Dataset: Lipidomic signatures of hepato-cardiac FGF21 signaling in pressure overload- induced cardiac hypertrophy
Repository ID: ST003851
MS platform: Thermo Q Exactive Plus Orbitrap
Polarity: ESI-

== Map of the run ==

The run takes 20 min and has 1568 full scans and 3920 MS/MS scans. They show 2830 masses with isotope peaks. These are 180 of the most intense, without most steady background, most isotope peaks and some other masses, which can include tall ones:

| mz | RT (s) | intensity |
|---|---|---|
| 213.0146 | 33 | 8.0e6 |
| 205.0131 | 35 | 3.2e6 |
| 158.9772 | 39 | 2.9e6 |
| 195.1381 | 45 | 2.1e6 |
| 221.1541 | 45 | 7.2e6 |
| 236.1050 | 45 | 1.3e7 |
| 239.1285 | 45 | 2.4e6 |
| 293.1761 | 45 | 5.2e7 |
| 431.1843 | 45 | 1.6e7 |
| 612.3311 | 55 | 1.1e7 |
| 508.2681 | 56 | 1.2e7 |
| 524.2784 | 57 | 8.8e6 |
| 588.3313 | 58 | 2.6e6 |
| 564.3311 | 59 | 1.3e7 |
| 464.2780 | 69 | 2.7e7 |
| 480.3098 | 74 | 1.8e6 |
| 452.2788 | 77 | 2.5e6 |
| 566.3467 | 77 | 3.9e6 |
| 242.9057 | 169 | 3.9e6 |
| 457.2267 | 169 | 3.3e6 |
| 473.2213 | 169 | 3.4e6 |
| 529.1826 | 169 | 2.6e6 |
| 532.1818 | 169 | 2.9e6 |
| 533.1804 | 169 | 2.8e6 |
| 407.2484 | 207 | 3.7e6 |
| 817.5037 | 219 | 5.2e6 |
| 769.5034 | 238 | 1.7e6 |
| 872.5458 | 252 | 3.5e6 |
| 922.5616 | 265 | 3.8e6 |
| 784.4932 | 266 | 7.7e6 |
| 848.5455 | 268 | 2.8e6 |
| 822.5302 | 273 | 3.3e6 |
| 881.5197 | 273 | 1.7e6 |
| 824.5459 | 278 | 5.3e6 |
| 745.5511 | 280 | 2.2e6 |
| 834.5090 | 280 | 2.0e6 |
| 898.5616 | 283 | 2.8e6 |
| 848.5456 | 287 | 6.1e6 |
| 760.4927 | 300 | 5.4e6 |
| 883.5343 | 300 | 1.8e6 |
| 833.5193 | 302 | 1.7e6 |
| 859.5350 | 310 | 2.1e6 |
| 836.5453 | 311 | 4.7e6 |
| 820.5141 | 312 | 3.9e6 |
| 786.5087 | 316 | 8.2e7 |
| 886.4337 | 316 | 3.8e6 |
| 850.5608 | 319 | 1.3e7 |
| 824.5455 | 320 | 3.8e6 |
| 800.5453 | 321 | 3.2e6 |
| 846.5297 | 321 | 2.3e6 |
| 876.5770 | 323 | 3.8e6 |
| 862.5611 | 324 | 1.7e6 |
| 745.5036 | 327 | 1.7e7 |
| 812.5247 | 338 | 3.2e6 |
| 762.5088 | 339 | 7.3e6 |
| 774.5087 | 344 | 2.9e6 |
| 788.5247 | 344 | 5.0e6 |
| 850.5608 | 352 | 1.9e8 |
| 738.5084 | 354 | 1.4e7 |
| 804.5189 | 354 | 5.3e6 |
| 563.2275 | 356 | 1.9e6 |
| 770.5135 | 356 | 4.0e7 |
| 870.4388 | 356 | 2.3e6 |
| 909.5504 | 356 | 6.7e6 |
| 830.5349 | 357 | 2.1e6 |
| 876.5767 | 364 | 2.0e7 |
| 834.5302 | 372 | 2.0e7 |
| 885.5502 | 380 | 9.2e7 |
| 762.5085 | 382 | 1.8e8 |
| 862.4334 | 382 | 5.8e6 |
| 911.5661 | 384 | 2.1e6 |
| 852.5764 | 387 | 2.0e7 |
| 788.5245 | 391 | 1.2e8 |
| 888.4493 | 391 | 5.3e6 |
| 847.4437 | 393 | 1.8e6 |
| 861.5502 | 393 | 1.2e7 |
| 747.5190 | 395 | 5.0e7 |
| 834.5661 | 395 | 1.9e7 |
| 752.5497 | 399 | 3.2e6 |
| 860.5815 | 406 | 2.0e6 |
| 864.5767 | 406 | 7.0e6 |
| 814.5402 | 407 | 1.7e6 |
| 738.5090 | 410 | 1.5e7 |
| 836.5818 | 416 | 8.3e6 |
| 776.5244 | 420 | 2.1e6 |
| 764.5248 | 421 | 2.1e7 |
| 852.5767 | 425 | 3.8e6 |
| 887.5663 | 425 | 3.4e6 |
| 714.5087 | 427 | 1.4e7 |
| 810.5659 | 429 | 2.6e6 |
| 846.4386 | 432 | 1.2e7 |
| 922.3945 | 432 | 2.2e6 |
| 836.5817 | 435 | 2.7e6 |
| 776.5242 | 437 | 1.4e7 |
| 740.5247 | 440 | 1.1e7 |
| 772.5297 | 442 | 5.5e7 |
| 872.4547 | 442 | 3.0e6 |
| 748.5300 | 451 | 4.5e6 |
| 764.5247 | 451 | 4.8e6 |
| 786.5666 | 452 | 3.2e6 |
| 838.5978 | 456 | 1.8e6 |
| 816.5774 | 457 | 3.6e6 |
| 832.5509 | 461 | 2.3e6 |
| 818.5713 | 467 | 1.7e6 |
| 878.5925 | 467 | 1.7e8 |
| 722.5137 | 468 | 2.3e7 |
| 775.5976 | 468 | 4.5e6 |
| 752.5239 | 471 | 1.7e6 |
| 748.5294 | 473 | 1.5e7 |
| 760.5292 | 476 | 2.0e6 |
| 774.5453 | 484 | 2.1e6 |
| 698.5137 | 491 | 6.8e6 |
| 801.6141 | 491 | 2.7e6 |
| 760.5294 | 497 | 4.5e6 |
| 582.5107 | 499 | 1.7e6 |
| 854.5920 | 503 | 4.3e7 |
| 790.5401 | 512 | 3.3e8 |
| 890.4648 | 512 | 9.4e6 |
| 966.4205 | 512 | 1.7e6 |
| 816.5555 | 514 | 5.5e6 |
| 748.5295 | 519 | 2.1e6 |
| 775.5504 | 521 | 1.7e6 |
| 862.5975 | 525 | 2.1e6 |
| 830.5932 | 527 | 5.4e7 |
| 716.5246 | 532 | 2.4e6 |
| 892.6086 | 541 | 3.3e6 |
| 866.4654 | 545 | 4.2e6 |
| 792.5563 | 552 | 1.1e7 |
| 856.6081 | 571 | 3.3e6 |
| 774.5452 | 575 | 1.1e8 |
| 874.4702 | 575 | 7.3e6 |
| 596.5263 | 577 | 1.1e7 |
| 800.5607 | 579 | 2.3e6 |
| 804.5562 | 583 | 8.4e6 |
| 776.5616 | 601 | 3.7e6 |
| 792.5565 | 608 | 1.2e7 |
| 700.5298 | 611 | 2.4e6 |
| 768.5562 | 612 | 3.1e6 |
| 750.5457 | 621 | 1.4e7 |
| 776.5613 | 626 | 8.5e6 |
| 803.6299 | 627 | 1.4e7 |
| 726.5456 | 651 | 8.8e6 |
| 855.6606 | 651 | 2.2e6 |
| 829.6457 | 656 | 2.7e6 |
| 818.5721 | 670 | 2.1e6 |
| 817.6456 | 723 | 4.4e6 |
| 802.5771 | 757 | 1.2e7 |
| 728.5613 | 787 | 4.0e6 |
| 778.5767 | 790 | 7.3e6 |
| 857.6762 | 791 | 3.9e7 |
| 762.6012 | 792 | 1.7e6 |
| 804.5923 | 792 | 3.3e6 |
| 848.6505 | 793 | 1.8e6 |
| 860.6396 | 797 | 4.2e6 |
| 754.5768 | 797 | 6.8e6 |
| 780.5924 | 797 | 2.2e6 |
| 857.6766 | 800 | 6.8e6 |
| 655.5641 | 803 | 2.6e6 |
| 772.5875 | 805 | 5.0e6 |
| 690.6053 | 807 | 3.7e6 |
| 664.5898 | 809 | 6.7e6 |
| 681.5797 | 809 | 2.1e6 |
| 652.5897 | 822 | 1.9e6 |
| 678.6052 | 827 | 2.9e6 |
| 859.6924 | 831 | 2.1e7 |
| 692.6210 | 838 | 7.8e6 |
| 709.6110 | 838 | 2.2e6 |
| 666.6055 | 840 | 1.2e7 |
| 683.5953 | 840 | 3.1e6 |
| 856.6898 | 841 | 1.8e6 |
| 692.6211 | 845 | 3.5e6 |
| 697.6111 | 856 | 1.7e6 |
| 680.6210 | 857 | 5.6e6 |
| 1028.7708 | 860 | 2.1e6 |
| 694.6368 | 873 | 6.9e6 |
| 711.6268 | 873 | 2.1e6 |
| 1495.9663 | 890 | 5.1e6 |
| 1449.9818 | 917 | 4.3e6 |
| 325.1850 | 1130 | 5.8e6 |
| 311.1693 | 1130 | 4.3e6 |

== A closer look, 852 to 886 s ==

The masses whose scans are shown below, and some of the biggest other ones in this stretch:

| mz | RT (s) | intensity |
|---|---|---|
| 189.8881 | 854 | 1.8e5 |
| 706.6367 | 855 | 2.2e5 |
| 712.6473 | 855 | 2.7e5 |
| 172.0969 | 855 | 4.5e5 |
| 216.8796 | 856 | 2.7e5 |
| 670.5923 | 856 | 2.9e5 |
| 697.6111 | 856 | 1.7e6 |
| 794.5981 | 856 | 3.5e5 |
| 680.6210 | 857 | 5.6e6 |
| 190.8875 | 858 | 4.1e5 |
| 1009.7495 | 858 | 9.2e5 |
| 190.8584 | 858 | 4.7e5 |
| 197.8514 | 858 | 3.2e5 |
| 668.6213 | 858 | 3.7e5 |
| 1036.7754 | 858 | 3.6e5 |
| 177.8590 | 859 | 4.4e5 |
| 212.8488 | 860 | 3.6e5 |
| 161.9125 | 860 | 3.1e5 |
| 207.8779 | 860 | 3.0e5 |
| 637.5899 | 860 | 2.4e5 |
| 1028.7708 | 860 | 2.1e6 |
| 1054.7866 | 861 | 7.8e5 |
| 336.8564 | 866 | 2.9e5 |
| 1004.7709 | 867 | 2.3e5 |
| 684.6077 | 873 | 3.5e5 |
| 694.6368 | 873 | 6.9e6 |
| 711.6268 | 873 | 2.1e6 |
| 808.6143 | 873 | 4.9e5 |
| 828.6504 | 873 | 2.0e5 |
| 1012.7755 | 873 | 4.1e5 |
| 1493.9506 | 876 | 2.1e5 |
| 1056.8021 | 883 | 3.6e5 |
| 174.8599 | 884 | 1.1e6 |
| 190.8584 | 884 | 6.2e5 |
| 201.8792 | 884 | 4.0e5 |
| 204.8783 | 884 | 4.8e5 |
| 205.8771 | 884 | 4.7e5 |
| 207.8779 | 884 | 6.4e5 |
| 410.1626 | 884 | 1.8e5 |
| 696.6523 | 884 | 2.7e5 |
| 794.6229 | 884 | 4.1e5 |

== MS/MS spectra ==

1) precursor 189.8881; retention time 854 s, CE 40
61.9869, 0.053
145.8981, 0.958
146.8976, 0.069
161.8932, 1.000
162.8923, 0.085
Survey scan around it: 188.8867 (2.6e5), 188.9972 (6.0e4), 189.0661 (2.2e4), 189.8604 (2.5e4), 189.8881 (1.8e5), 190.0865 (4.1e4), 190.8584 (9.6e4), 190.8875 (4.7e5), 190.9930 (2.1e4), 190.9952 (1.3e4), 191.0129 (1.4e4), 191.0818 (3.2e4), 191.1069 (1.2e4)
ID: Likely inorganic or metal-containing ion. (p = 0.80)

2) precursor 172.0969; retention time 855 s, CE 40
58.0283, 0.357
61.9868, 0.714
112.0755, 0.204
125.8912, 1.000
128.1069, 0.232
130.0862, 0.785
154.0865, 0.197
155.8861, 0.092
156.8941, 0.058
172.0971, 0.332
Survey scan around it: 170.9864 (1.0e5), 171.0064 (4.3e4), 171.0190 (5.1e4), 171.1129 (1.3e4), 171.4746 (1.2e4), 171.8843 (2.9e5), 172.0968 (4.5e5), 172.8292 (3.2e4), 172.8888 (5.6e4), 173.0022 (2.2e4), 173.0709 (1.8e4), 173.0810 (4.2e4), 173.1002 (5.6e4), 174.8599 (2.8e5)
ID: Ion formula probably C8H14NO3-. Some main peaks are unassigned, so the spectrum may be mixed.

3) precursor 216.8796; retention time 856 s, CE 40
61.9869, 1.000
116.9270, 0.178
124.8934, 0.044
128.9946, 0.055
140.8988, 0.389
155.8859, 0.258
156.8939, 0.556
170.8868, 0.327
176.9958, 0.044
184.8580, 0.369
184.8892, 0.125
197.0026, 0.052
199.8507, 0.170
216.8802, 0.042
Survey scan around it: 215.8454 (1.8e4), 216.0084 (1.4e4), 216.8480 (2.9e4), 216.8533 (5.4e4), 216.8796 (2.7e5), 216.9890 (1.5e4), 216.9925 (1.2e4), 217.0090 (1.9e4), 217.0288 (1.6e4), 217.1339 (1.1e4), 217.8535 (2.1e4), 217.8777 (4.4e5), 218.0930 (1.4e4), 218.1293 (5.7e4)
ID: Likely inorganic or metal-containing ion. (p = 0.80)

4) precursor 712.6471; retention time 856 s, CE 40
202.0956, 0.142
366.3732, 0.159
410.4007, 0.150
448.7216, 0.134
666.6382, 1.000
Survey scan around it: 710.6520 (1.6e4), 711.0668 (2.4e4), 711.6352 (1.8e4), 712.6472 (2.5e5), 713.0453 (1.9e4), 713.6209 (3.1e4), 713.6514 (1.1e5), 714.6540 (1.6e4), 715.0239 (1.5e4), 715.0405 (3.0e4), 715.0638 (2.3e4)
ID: Ion C43H86NO6-, likely [M+CH3COO]- of C41H83NO4; structure open. (p = 0.88).
Annotated peaks:
  366.3732: C24H48NO-
  410.4007: C26H52NO2-
  666.6382: C42H84NO4- (loss of CH2O2)

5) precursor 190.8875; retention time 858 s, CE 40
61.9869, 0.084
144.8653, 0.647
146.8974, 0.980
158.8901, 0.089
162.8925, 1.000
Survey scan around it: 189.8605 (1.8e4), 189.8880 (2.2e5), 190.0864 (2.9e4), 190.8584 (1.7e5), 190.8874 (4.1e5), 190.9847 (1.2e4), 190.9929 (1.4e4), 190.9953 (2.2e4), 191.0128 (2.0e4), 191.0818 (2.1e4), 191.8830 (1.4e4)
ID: Likely inorganic or metal-containing ion. (p = 0.80)

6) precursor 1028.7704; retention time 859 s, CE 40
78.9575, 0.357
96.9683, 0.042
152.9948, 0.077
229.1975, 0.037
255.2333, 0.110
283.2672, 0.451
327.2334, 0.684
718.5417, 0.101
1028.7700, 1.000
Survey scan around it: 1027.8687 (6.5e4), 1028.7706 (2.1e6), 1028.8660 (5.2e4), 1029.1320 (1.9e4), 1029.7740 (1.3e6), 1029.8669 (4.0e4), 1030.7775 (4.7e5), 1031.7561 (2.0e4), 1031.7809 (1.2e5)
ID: Ion C61H107NO9P-, likely [M-H]- of C61H108NO9P; structure open. (p = 0.90).
Annotated peaks:
  152.9948: C3H6O5P-
  255.2333: C16H31O2-
  327.2334: C22H31O2-
  718.5417: C46H72NO5-
  1028.7700: C61H107NO9P- (precursor)
Candidates for C61H108NO9P [M-H]-, with the chance of each:
  CCC=CCC=CCC=CCC=CCC=CCC=CCCC(=O)OC(COC(=O)CCCCCCCCCCCCCCC)COP(=O)(O)OCCNC(=O)CCCCCCCCCCCCCCCCC 24%
  CCC=CCC=CCC=CCC=CCC=CCC=CCCC(=O)OC(COC(=O)CCCCCCCCCCCCCCCCC)COP(=O)(O)OCCNC(=O)CCCCCCCCCCCCCCC 14%
  CCC=CCC=CCC=CCC=CCC=CCC=CCCC(=O)OCC(COP(=O)(O)OCCNC(=O)CCCCCCCCCCCCCCCCC)OC(=O)CCCCCCCCCCCCCCC 7%
  CCC=CCC=CCC=CCC=CCC=CCC=CCCC(=O)OCC(COP(=O)(O)OCCNC(=O)CCCCCCC)OC(=O)CCCCCCCCCCCCCCCCCCCCCCCCC 6%
  CCC=CCC=CCC=CCC=CCC=CCC=CCCC(=O)OCC(COP(=O)(O)OCCNC(=O)CCCCCCCCC)OC(=O)CCCCCCCCCCCCCCCCCCCCCCC 4%
  something else 45%

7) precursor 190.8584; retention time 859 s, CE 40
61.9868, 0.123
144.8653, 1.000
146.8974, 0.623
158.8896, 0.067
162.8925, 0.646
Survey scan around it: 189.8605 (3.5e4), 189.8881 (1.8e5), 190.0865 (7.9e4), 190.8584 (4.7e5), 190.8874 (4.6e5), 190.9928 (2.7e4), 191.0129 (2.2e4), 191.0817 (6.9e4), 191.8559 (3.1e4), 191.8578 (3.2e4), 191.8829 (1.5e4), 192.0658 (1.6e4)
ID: Likely inorganic or metal-containing ion. (p = 0.80) The spectrum may be mixed.

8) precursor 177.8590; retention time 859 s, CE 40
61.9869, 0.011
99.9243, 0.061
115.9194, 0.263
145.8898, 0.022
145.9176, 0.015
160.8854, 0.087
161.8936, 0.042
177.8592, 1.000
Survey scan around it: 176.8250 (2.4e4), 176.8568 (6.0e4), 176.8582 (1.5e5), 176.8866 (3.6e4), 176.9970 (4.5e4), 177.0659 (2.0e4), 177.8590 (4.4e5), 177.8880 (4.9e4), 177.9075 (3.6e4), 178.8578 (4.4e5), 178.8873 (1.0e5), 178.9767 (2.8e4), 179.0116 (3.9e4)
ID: Likely inorganic or metal-containing ion. (p = 0.80)

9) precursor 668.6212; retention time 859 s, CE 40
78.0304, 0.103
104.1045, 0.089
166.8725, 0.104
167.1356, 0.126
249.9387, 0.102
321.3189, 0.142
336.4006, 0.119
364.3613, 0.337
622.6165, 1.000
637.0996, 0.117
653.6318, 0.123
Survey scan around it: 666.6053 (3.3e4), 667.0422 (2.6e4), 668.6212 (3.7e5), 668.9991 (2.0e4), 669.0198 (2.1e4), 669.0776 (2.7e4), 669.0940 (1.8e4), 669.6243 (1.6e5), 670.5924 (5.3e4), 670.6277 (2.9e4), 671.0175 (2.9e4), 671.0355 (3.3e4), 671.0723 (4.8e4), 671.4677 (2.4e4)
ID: Ion formula probably C41H82NO5-. This scan alone may not settle the call.

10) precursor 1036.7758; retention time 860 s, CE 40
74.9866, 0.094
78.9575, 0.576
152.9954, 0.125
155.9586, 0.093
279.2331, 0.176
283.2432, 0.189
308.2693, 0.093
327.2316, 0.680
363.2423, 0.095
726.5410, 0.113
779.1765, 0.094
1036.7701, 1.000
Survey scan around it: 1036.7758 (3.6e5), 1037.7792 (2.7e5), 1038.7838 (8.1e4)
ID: Ion formula probably C63H107NO8P-.

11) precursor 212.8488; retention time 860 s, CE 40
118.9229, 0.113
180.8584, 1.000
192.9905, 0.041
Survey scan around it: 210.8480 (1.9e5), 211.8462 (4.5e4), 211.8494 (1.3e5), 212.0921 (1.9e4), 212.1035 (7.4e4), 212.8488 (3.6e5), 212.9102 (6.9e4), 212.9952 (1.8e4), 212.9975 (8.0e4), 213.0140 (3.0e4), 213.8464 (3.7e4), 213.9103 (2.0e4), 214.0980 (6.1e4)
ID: Likely inorganic or metal-containing ion. (p = 0.80)

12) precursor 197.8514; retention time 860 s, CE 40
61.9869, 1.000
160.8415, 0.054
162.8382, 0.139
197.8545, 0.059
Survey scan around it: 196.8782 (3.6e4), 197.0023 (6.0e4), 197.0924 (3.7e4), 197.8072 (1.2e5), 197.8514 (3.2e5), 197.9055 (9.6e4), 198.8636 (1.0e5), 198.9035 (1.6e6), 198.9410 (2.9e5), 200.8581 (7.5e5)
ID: Likely inorganic or metal-containing ion. (p = 0.80)

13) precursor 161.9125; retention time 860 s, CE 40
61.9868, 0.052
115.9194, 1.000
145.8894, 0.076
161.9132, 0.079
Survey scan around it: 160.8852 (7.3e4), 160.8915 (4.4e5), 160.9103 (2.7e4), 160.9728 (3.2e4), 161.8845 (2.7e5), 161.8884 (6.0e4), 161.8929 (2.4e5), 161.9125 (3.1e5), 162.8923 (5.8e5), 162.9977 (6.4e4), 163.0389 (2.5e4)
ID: Likely inorganic or metal-containing ion. (p = 0.80) The spectrum may be mixed.

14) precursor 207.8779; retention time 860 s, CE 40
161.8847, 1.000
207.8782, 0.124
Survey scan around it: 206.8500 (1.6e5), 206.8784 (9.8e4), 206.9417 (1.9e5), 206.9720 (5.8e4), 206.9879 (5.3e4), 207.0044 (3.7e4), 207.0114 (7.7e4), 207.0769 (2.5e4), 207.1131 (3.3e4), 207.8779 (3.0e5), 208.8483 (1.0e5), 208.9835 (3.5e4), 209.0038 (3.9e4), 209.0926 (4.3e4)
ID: Likely inorganic or metal-containing ion. This scan alone may not settle the call. (p = 0.78)

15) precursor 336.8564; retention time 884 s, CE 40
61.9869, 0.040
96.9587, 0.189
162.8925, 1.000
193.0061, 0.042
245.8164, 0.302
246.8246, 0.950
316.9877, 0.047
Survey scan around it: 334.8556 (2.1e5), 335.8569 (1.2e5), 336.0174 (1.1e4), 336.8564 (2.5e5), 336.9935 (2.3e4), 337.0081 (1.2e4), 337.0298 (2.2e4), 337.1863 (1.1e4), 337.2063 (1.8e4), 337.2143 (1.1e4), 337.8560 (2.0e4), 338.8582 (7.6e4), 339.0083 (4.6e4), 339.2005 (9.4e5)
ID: Likely inorganic or metal-containing ion. (p = 0.80)

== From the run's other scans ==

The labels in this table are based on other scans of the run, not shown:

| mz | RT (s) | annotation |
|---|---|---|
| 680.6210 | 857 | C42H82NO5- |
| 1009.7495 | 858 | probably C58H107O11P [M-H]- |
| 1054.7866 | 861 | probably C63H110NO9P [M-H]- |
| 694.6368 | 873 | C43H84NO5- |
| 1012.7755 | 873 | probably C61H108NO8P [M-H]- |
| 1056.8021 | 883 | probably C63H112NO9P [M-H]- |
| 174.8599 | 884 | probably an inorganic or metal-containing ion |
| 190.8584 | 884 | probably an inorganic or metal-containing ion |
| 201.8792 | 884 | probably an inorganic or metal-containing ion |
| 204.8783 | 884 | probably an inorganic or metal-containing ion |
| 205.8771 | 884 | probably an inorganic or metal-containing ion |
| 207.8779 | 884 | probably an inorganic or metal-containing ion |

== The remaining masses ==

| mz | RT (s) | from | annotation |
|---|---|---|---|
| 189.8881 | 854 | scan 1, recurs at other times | probably an inorganic or metal-containing ion (perhaps background, or a peak's tail) |
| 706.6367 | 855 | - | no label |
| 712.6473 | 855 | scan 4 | probably C41H83NO4 [M+CH3COO]- |
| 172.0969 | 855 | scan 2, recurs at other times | tentatively C8H14NO3- (the spectrum may be mixed) (perhaps background, or a peak's tail) |
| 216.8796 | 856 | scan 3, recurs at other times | probably an inorganic or metal-containing ion (perhaps background, or a peak's tail) |
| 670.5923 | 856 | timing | probably [M+Cl]- of the molecule that gives 680.6210 (C41H81NO3) |
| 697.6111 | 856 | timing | probably [M+NO3]- of the molecule that gives 680.6210 (C41H81NO3) |
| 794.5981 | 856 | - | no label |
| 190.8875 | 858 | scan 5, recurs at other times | probably an inorganic or metal-containing ion (perhaps background, or a peak's tail) |
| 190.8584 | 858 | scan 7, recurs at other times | probably an inorganic or metal-containing ion (perhaps background, or a peak's tail) |
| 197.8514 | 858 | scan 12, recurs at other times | probably an inorganic or metal-containing ion (perhaps background, or a peak's tail) |
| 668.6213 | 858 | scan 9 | tentatively C41H82NO5- |
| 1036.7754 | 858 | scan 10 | tentatively C63H107NO8P- |
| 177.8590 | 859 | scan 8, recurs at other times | probably an inorganic or metal-containing ion (perhaps background, or a peak's tail) |
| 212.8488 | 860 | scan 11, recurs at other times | probably an inorganic or metal-containing ion (perhaps background, or a peak's tail) |
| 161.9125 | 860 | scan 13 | probably an inorganic or metal-containing ion |
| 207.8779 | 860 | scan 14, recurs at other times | probably an inorganic or metal-containing ion (perhaps background, or a peak's tail) |
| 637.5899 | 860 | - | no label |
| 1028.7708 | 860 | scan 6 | probably C61H108NO9P [M-H]- |
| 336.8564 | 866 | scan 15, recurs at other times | probably an inorganic or metal-containing ion (perhaps background, or a peak's tail) |
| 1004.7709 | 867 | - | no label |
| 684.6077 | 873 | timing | probably [M+Cl]- of the molecule that gives 694.6368 (C42H83NO3) |
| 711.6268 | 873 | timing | probably [M+NO3]- of the molecule that gives 694.6368 (C42H83NO3) |
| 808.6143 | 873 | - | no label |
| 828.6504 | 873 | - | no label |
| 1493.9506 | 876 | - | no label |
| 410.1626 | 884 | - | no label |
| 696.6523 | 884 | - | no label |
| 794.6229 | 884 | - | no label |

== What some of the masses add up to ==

- At 857 s, 3 masses probably come from one molecule, C41H81NO3: 680.6210 [M+HCOO]-, 670.5923 [M+Cl]- and 697.6111 [M+NO3]-.
- At 873 s, 3 masses probably come from one molecule, C42H83NO3: 694.6368 [M+HCOO]-, 684.6077 [M+Cl]- and 711.6268 [M+NO3]-.